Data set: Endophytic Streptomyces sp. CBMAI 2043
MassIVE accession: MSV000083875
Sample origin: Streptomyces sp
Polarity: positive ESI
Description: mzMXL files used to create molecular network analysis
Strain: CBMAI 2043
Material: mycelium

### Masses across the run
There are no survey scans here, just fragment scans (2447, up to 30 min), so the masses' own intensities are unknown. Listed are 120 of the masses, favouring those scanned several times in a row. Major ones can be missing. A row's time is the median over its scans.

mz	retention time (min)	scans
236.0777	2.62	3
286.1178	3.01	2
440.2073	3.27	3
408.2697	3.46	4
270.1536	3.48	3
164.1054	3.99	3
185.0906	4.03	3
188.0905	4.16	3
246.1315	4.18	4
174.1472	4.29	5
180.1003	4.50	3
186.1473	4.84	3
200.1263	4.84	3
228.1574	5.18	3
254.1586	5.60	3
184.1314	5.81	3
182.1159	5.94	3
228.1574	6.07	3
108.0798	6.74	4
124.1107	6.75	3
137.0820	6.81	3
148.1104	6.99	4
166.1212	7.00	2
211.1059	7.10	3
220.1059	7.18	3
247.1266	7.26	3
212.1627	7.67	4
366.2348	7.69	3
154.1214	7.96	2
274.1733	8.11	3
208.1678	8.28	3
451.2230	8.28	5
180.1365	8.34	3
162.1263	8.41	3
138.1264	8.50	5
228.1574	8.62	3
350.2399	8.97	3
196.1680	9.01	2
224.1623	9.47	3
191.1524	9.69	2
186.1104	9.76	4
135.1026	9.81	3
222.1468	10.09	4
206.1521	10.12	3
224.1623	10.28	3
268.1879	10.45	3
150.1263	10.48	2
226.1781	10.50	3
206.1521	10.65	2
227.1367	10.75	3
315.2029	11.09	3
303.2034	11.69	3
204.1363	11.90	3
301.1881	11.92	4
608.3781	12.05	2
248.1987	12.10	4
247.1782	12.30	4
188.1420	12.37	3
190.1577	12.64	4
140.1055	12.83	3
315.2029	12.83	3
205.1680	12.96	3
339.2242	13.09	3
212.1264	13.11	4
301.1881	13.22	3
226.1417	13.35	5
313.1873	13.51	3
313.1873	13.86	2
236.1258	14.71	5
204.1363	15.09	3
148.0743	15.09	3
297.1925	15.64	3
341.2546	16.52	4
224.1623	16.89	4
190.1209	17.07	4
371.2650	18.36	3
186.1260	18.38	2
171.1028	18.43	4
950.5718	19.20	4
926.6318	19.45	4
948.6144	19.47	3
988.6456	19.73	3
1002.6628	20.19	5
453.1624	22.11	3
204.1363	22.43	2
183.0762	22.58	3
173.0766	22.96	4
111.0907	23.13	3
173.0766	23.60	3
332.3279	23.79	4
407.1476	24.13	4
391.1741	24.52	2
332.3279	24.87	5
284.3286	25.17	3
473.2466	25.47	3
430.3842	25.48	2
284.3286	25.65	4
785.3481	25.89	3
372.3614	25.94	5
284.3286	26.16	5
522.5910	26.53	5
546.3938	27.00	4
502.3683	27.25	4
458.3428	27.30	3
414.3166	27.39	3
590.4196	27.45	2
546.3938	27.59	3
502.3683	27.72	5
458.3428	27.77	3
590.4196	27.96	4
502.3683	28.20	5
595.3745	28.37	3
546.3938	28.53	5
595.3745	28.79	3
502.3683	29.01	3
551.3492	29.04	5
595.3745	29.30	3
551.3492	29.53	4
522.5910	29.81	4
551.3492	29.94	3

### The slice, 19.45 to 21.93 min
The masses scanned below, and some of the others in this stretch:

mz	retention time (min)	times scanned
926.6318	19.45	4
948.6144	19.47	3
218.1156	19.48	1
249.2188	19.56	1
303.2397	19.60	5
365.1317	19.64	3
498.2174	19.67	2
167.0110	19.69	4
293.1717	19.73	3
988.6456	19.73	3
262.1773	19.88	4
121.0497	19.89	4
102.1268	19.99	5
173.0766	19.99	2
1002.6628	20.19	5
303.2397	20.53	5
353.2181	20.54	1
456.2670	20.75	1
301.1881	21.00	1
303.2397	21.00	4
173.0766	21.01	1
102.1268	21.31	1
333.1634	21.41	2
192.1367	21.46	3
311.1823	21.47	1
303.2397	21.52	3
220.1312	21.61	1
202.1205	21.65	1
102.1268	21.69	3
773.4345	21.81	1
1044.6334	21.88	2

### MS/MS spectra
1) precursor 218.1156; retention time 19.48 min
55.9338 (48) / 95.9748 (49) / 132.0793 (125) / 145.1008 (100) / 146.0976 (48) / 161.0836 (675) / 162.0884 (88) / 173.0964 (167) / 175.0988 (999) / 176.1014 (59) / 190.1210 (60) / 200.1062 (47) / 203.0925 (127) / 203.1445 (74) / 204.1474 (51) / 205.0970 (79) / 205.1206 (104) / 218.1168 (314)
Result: Ion formula C13H16NO2+; adduct and structure open.
Assigned peaks: m/z 218.1168 C13H16NO2+ (precursor); m/z 200.1062 C13H14NO+ loss of H2O; m/z 175.0988 C11H13NO+•; m/z 173.0964 C12H13O+ loss of CH3NO; m/z 161.0836 C10H11NO+•; m/z 145.1008 C11H13+ loss of C2H3NO2

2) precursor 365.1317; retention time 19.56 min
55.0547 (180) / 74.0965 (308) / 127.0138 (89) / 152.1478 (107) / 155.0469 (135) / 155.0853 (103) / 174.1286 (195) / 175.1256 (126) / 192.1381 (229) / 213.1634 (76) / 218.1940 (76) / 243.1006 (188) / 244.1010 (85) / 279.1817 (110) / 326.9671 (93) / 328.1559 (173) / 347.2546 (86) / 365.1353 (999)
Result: By mass alone: 174.1286 C12H16N+, 155.0853 C12H11+, 74.0965 C4H12N+, 55.0547 C4H7+.

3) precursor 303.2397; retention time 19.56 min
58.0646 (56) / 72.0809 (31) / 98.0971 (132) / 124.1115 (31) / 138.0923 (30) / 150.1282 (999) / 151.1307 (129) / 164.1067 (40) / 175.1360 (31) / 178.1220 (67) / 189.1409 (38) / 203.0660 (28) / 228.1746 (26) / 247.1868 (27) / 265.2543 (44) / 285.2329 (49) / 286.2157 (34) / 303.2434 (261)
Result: Tentative composition C19H31N2O+. A better scan would help confirm this.
Assigned peaks: m/z 303.2434 C19H31N2O+ (precursor); m/z 285.2329 C19H29N2+ loss of H2O; m/z 178.1220 C11H16NO+; m/z 164.1067 C10H14NO+; m/z 150.1282 C10H16N+; m/z 98.0971 C6H12N+; m/z 58.0646 C3H8N+
Candidates for C19H30N2O [M+H]+, with the chance of each: 0.09 CC12CCC(O)CC1=CCC1C2CCC2(C)C(=NN)CCC12; 0.03 Cc1ccc(C)c(CNCC2(O)CCCN3CCCCC32)c1; 0.88 other

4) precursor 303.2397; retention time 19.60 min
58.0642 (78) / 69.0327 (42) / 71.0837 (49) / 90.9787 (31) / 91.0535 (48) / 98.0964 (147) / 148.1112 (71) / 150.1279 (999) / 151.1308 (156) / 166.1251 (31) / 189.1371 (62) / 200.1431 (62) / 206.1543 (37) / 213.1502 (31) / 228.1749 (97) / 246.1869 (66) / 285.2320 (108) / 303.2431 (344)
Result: Ion C19H31N2O+, likely [M+H]+ of C19H30N2O; structure open. A better scan would help confirm this.
Assigned peaks: m/z 303.2431 C19H31N2O+ (precursor); m/z 285.2320 C19H29N2+ loss of H2O; m/z 228.1749 C16H22N+ loss of C3H9NO; m/z 200.1431 C14H18N+; m/z 150.1279 C10H16N+; m/z 148.1112 C10H14N+; m/z 98.0964 C6H12N+; m/z 91.0535 C7H7+; m/z 69.0327 C4H5O+
Candidates for C19H30N2O [M+H]+, with the chance of each: 0.09 CC12CCC(O)CC1=CCC1C2CCC2(C)C(=NN)CCC12; 0.03 Cc1ccc(C)c(CNCC2(O)CCCN3CCCCC32)c1; 0.88 other

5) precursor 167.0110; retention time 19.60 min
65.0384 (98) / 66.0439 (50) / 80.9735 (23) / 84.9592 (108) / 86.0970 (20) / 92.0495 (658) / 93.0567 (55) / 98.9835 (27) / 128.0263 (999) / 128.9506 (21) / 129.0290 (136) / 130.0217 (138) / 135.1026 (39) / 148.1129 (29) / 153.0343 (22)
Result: No confident match or formula.

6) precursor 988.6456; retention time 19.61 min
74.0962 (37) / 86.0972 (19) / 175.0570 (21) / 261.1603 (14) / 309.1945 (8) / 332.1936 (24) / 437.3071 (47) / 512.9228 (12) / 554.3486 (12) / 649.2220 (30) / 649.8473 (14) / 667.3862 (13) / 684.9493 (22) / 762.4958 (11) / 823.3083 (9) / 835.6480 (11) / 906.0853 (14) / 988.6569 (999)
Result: By mass alone: 86.0972 C5H12N+, 74.0962 C4H12N+. Often a marker: 86.0972 (leucine or isoleucine immonium); isomers are possible.

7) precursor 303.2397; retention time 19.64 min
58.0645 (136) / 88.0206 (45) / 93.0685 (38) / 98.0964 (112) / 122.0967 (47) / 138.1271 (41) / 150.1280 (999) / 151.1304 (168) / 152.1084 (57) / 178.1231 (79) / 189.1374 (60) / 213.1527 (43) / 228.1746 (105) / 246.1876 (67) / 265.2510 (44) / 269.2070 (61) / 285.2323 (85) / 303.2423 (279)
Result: Ion C19H31N2O+, likely [M+H]+ of C19H30N2O; structure open. A better scan would help confirm this.
Assigned peaks: m/z 303.2423 C19H31N2O+ (precursor); m/z 285.2323 C19H29N2+ loss of H2O; m/z 228.1746 C16H22N+ loss of C3H9NO; m/z 178.1231 C11H16NO+; m/z 150.1280 C10H16N+; m/z 138.1271 C9H16N+; m/z 122.0967 C8H12N+; m/z 98.0964 C6H12N+; m/z 58.0645 C3H8N+
Candidates for C19H30N2O [M+H]+, with the chance of each: 0.09 CC12CCC(O)CC1=CCC1C2CCC2(C)C(=NN)CCC12; 0.03 Cc1ccc(C)c(CNCC2(O)CCCN3CCCCC32)c1; 0.88 other

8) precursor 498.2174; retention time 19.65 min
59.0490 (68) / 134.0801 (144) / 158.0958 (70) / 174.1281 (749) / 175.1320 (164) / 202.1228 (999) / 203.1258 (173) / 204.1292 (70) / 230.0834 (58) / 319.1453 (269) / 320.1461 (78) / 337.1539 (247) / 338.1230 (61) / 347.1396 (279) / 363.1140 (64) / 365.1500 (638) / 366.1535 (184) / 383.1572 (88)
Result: By mass alone: 174.1281 C12H16N+, 158.0958 C11H12N+, 59.0490 C3H7O+.

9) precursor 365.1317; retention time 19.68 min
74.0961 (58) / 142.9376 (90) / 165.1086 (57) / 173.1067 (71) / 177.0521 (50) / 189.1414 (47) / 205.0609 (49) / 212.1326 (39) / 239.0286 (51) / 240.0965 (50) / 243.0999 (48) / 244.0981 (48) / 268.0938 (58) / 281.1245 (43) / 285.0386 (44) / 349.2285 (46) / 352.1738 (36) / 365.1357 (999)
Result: By mass alone: 173.1067 C11H13N2+, 74.0961 C4H12N+.

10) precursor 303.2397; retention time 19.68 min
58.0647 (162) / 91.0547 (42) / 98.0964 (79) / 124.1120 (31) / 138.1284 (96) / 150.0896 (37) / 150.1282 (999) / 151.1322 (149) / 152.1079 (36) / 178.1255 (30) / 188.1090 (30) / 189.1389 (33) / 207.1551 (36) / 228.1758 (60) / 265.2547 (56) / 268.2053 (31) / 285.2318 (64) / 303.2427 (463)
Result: Tentative composition C19H31N2O+. A better scan would help confirm this.
Assigned peaks: m/z 303.2427 C19H31N2O+ (precursor); m/z 285.2318 C19H29N2+ loss of H2O; m/z 228.1758 C16H22N+ loss of C3H9NO; m/z 150.1282 C10H16N+; m/z 138.1284 C9H16N+; m/z 98.0964 C6H12N+; m/z 91.0547 C7H7+; m/z 58.0647 C3H8N+
Candidates for C19H30N2O [M+H]+, with the chance of each: 0.09 CC12CCC(O)CC1=CCC1C2CCC2(C)C(=NN)CCC12; 0.03 Cc1ccc(C)c(CNCC2(O)CCCN3CCCCC32)c1; 0.88 other

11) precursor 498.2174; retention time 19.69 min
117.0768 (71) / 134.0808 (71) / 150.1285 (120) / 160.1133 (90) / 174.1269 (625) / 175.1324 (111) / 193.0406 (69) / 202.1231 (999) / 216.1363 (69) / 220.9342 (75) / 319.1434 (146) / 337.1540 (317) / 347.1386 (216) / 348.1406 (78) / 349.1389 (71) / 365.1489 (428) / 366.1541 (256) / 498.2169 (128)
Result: By mass alone: 150.1285 C10H16N+, 134.0808 C5H12NO3+.

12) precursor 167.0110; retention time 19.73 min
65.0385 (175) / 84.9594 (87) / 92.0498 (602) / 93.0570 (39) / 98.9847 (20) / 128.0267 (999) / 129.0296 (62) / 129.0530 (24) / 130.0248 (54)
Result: Unknown.

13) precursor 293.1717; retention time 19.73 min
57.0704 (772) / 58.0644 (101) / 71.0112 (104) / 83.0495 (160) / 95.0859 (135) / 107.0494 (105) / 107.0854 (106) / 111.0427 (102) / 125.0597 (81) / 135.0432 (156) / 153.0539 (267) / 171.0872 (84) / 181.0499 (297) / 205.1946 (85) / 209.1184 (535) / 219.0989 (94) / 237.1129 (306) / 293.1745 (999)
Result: Tentative composition C17H25O4+. A better scan would help confirm this.
Assigned peaks: m/z 293.1745 C17H25O4+ (precursor); m/z 237.1129 C13H17O4+ loss of C4H8; m/z 209.1184 C12H17O3+ loss of C5H8O; m/z 205.1946 C15H25+ loss of C2O4; m/z 181.0499 C9H9O4+; m/z 153.0539 C8H9O3+; m/z 135.0432 C8H7O2+; m/z 125.0597 C7H9O2+; m/z 107.0854 C8H11+; m/z 107.0494 C7H7O+; m/z 95.0859 C7H11+; m/z 83.0495 C5H7O+; m/z 57.0704 C4H9+

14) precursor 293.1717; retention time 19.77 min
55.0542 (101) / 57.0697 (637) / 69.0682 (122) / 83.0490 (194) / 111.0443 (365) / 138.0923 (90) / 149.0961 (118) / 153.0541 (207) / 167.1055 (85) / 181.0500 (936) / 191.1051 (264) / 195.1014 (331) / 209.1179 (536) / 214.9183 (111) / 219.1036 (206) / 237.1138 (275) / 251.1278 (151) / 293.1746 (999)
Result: Ion C17H25O4+, likely [M+H]+ of C17H24O4; structure open. A better scan would help confirm this.
Assigned peaks: m/z 293.1746 C17H25O4+ (precursor); m/z 251.1278 C14H19O4+ loss of C3H6; m/z 209.1179 C12H17O3+ loss of C5H8O; m/z 195.1014 C11H15O3+ loss of C6H10O; m/z 181.0500 C9H9O4+; m/z 153.0541 C8H9O3+; m/z 149.0961 C10H13O+; m/z 111.0443 C6H7O2+; m/z 83.0490 C5H7O+; m/z 57.0697 C4H9+; m/z 55.0542 C4H7+

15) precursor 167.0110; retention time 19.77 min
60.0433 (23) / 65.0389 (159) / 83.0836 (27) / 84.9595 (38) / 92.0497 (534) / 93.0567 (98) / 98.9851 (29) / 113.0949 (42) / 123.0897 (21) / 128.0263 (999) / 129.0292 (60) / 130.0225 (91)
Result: Not annotated.

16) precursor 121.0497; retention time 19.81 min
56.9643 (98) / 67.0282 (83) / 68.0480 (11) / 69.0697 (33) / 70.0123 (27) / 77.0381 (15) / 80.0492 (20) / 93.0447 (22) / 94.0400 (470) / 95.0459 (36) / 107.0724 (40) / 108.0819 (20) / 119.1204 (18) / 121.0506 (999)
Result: Ion C5H5N4+, likely [M+H]+ of C5H4N4; structure open. This spectrum alone may not be enough to confirm it.
Assigned peaks: m/z 121.0506 C5H5N4+ (precursor); m/z 94.0400 C4H4N3+ loss of HCN; m/z 67.0282 C3H3N2+ loss of C2H2N2
Candidates for C5H4N4 [M+H]+, with the chance of each: 0.51 Purine, c1ncc2nc[nH]c2n1; 0.49 other

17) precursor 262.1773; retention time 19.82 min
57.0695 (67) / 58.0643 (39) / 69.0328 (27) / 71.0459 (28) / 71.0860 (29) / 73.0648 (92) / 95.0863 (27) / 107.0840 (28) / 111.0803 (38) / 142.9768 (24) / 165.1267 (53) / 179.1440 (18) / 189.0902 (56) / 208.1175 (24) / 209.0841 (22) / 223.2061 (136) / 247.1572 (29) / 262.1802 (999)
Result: Tentative composition C16H24NO2+.
Assigned peaks: m/z 262.1802 C16H24NO2+ (precursor); m/z 247.1572 C15H21NO2+•; m/z 189.0902 C12H13O2+ loss of C4H11N; m/z 179.1440 C12H19O+ loss of C4H5NO; m/z 165.1267 C11H17O+ loss of C5H7NO; m/z 111.0803 C7H11O+; m/z 95.0863 C7H11+; m/z 73.0648 C4H9O+; m/z 71.0860 C5H11+; m/z 69.0328 C4H5O+; m/z 58.0643 C3H8N+; m/z 57.0695 C4H9+

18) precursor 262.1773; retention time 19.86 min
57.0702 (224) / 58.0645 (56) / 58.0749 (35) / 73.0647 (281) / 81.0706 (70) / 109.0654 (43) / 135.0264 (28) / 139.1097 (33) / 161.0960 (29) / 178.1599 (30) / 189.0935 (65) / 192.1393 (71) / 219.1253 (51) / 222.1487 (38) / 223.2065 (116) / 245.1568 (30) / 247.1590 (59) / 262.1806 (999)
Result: Ion formula C16H24NO2+; adduct and structure open.
Assigned peaks: m/z 262.1806 C16H24NO2+ (precursor); m/z 222.1487 C13H20NO2+ loss of C3H4; m/z 219.1253 C13H17NO2+•; m/z 192.1393 C12H18NO+ loss of C4H6O; m/z 178.1599 C12H20N+ loss of C4H4O2; m/z 161.0960 C11H13O+; m/z 109.0654 C7H9O+; m/z 81.0706 C6H9+; m/z 73.0647 C4H9O+; m/z 58.0645 C3H8N+; m/z 57.0702 C4H9+

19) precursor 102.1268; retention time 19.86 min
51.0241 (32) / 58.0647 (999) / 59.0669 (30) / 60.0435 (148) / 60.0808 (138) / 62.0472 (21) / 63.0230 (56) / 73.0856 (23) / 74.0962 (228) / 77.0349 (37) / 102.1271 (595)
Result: [M+H]+ of C6H15N; best candidate, uncertain: Triethylamine, CCN(CC)CC.
Assigned peaks: m/z 102.1271 C6H16N+ (precursor); m/z 74.0962 C4H12N+ loss of C2H4; m/z 60.0808 C3H10N+ loss of C3H6; m/z 58.0647 C3H8N+ loss of C3H8
Candidates for C6H15N [M+H]+, with the chance of each: 0.61 Triethylamine, CCN(CC)CC; 0.39 other

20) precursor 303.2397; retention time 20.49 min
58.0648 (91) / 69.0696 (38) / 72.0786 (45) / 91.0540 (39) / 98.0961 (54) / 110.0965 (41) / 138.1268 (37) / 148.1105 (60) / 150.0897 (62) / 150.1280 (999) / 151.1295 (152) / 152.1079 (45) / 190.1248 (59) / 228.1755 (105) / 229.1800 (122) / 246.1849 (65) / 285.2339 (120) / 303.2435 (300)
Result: Candidate ion formulas, none certain: C19H31N2O+, score 0.32. By mass alone: 150.1280 C10H16N+, 98.0961 C6H12N+, 58.0648 C3H8N+.

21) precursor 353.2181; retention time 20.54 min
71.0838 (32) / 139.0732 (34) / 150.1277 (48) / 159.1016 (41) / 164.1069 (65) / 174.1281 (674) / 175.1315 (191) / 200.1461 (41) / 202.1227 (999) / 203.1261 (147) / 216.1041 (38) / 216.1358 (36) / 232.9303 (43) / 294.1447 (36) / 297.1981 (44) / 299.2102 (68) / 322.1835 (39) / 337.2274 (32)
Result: Candidate ion formulas, none certain: C22H29N2O2+, score 0.10. By mass alone: 174.1281 C12H16N+.

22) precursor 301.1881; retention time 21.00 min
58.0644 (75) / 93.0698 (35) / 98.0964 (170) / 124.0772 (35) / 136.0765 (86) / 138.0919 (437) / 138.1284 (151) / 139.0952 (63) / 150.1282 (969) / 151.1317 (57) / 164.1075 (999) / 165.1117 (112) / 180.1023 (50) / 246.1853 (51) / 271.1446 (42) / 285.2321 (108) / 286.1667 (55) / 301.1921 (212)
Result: Ion formula C18H25N2O2+; adduct and structure open.
Assigned peaks: m/z 301.1921 C18H25N2O2+ (precursor); m/z 271.1446 C16H19N2O2+ loss of C2H6; m/z 246.1853 C16H24NO+ loss of C2HNO; m/z 180.1023 C10H14NO2+; m/z 164.1075 C10H14NO+; m/z 150.1282 C10H16N+; m/z 138.1284 C9H16N+; m/z 138.0919 C8H12NO+; m/z 136.0765 C8H10NO+; m/z 98.0964 C6H12N+; m/z 58.0644 C3H8N+

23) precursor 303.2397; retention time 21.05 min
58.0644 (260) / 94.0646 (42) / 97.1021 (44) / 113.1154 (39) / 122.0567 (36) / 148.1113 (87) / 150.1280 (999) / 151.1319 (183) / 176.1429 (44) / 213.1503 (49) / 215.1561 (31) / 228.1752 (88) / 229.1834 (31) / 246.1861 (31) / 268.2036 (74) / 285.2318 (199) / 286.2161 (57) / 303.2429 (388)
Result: Ion C19H31N2O+; neutral C19H30N2O, RDBE 6; structure open.
Assigned peaks: m/z 303.2429 C19H31N2O+ (precursor); m/z 286.2161 C19H28NO+ loss of NH3; m/z 285.2318 C19H29N2+ loss of H2O; m/z 228.1752 C16H22N+ loss of C3H9NO; m/z 176.1429 C12H18N+; m/z 150.1280 C10H16N+; m/z 148.1113 C10H14N+; m/z 97.1021 C7H13+; m/z 94.0646 C6H8N+; m/z 58.0644 C3H8N+

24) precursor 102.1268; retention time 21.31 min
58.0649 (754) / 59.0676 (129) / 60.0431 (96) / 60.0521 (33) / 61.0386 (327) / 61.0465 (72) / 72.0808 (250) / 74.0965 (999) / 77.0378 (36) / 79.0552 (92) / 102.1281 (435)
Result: Ion C6H16N+, likely [M+H]+ of C6H15N; structure open.
Assigned peaks: m/z 102.1281 C6H16N+ (precursor); m/z 74.0965 C4H12N+ loss of C2H4; m/z 72.0808 C4H10N+ loss of C2H6; m/z 58.0649 C3H8N+ loss of C3H8
Candidates for C6H15N [M+H]+, with the chance of each: 0.54 Triethylamine, CCN(CC)CC; 0.46 other

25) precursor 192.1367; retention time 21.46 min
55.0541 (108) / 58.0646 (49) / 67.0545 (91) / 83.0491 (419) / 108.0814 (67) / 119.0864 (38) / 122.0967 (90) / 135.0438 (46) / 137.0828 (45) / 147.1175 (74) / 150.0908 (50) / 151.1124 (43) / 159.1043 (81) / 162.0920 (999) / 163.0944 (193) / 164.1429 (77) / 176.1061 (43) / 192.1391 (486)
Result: Ion formula C12H18NO+; adduct and structure open.
Assigned peaks: m/z 192.1391 C12H18NO+ (precursor); m/z 176.1061 C11H14NO+ loss of CH4; m/z 164.1429 C11H18N+ loss of CO; m/z 162.0920 C10H12NO+ loss of C2H6; m/z 151.1124 C10H15O+ loss of C2H3N; m/z 150.0908 C9H12NO+ loss of C3H6; m/z 147.1175 C11H15+ loss of CH3NO; m/z 122.0967 C8H12N+ loss of C4H6O; m/z 108.0814 C7H10N+ loss of C5H8O; m/z 83.0491 C5H7O+; m/z 67.0545 C5H7+; m/z 58.0646 C3H8N+; m/z 55.0541 C4H7+

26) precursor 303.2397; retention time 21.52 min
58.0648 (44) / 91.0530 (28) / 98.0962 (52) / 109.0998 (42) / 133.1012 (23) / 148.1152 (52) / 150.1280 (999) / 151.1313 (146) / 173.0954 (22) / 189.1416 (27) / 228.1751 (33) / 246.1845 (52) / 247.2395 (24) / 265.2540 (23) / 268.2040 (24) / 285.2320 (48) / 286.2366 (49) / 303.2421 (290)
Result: Candidate ion formulas, none certain: C19H31N2O+, score 0.85. Top candidate: [M+H]+ of C19H30N2O. If C19H31N2O+: peaks explained: 285.2320 C19H29N2+, 246.1845 C16H24NO+, 150.1280 C10H16N+, 98.0962 C6H12N+, 58.0648 C3H8N+.

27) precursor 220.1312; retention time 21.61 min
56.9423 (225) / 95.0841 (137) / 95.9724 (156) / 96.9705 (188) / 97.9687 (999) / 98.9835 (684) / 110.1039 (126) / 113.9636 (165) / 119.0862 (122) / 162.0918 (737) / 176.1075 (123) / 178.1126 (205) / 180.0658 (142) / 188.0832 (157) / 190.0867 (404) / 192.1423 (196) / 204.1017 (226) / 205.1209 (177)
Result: Tentative composition C13H18NO2+. Some main peaks are unassigned, so the spectrum may be mixed.

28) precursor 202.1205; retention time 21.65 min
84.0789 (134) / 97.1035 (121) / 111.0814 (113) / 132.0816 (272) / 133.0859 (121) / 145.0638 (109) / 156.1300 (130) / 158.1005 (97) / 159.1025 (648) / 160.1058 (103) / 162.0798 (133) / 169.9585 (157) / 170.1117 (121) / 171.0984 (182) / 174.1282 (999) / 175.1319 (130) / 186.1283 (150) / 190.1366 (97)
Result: Ion C13H16NO+, likely [M+H]+ of C13H15NO; structure open. Some main peaks are unassigned, so the spectrum may be mixed.

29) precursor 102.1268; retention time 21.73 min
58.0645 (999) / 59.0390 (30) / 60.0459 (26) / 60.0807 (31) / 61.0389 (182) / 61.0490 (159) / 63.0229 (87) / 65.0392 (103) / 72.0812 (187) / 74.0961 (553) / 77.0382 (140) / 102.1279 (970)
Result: Ion C6H16N+, likely [M+H]+ of C6H15N; structure open.
Assigned peaks: m/z 102.1279 C6H16N+ (precursor); m/z 74.0961 C4H12N+ loss of C2H4; m/z 72.0812 C4H10N+ loss of C2H6; m/z 58.0645 C3H8N+ loss of C3H8
Candidates for C6H15N [M+H]+, with the chance of each: 0.53 Triethylamine, CCN(CC)CC; 0.47 other

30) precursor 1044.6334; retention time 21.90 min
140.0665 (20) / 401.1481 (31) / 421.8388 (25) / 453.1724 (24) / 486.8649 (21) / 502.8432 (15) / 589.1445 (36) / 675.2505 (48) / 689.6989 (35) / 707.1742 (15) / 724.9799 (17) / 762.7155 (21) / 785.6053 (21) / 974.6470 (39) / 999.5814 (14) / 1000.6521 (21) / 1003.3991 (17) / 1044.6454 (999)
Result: Mass differences fit CO2 to 1000.6521, C2H7N to 999.5814.

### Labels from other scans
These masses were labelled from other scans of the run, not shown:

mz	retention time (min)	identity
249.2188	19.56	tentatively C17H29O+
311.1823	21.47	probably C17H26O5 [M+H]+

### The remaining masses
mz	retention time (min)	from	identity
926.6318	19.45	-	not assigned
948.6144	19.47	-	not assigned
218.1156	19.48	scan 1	C13H16NO2+
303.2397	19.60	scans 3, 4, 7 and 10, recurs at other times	probably C19H30N2O [M+H]+ (perhaps background, or a peak's tail)
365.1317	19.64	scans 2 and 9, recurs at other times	not assigned (perhaps background, or a peak's tail)
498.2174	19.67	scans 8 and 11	not assigned
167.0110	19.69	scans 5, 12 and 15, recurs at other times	not assigned (perhaps background, or a peak's tail)
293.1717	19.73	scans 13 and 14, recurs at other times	probably C17H24O4 [M+H]+ (perhaps background, or a peak's tail)
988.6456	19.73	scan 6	not assigned
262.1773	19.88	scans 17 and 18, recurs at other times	tentatively C16H24NO2+ (perhaps background, or a peak's tail)
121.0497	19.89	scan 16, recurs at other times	probably C5H4N4 [M+H]+ (perhaps background, or a peak's tail)
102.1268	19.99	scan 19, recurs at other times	tentatively Triethylamine, C6H15N [M+H]+, usually a lab contaminant (perhaps background, or a peak's tail)
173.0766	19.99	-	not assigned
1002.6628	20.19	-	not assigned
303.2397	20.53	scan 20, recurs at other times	not assigned (perhaps background, or a peak's tail)
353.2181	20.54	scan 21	not assigned
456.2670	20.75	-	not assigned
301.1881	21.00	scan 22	C18H25N2O2+
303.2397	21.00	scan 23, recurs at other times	C19H31N2O+ (perhaps background, or a peak's tail)
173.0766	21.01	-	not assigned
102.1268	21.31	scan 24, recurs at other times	probably C6H15N [M+H]+ (perhaps background, or a peak's tail)
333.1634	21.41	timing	probably [M+Na]+ of the molecule that gives 311.1823 (C17H26O5)
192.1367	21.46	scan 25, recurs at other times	C12H18NO+ (perhaps background, or a peak's tail)
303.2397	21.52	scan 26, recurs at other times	not assigned (perhaps background, or a peak's tail)
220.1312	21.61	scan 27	tentatively C13H18NO2+ (the spectrum may be mixed)
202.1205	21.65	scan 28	probably C13H15NO [M+H]+ (the spectrum may be mixed)
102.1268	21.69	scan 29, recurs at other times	probably C6H15N [M+H]+ (perhaps background, or a peak's tail)
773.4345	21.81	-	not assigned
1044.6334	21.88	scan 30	not assigned

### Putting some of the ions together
- At 21.47 min, 2 masses probably come from one molecule, C17H26O5: 311.1823 [M+H]+ and 333.1634 [M+Na]+.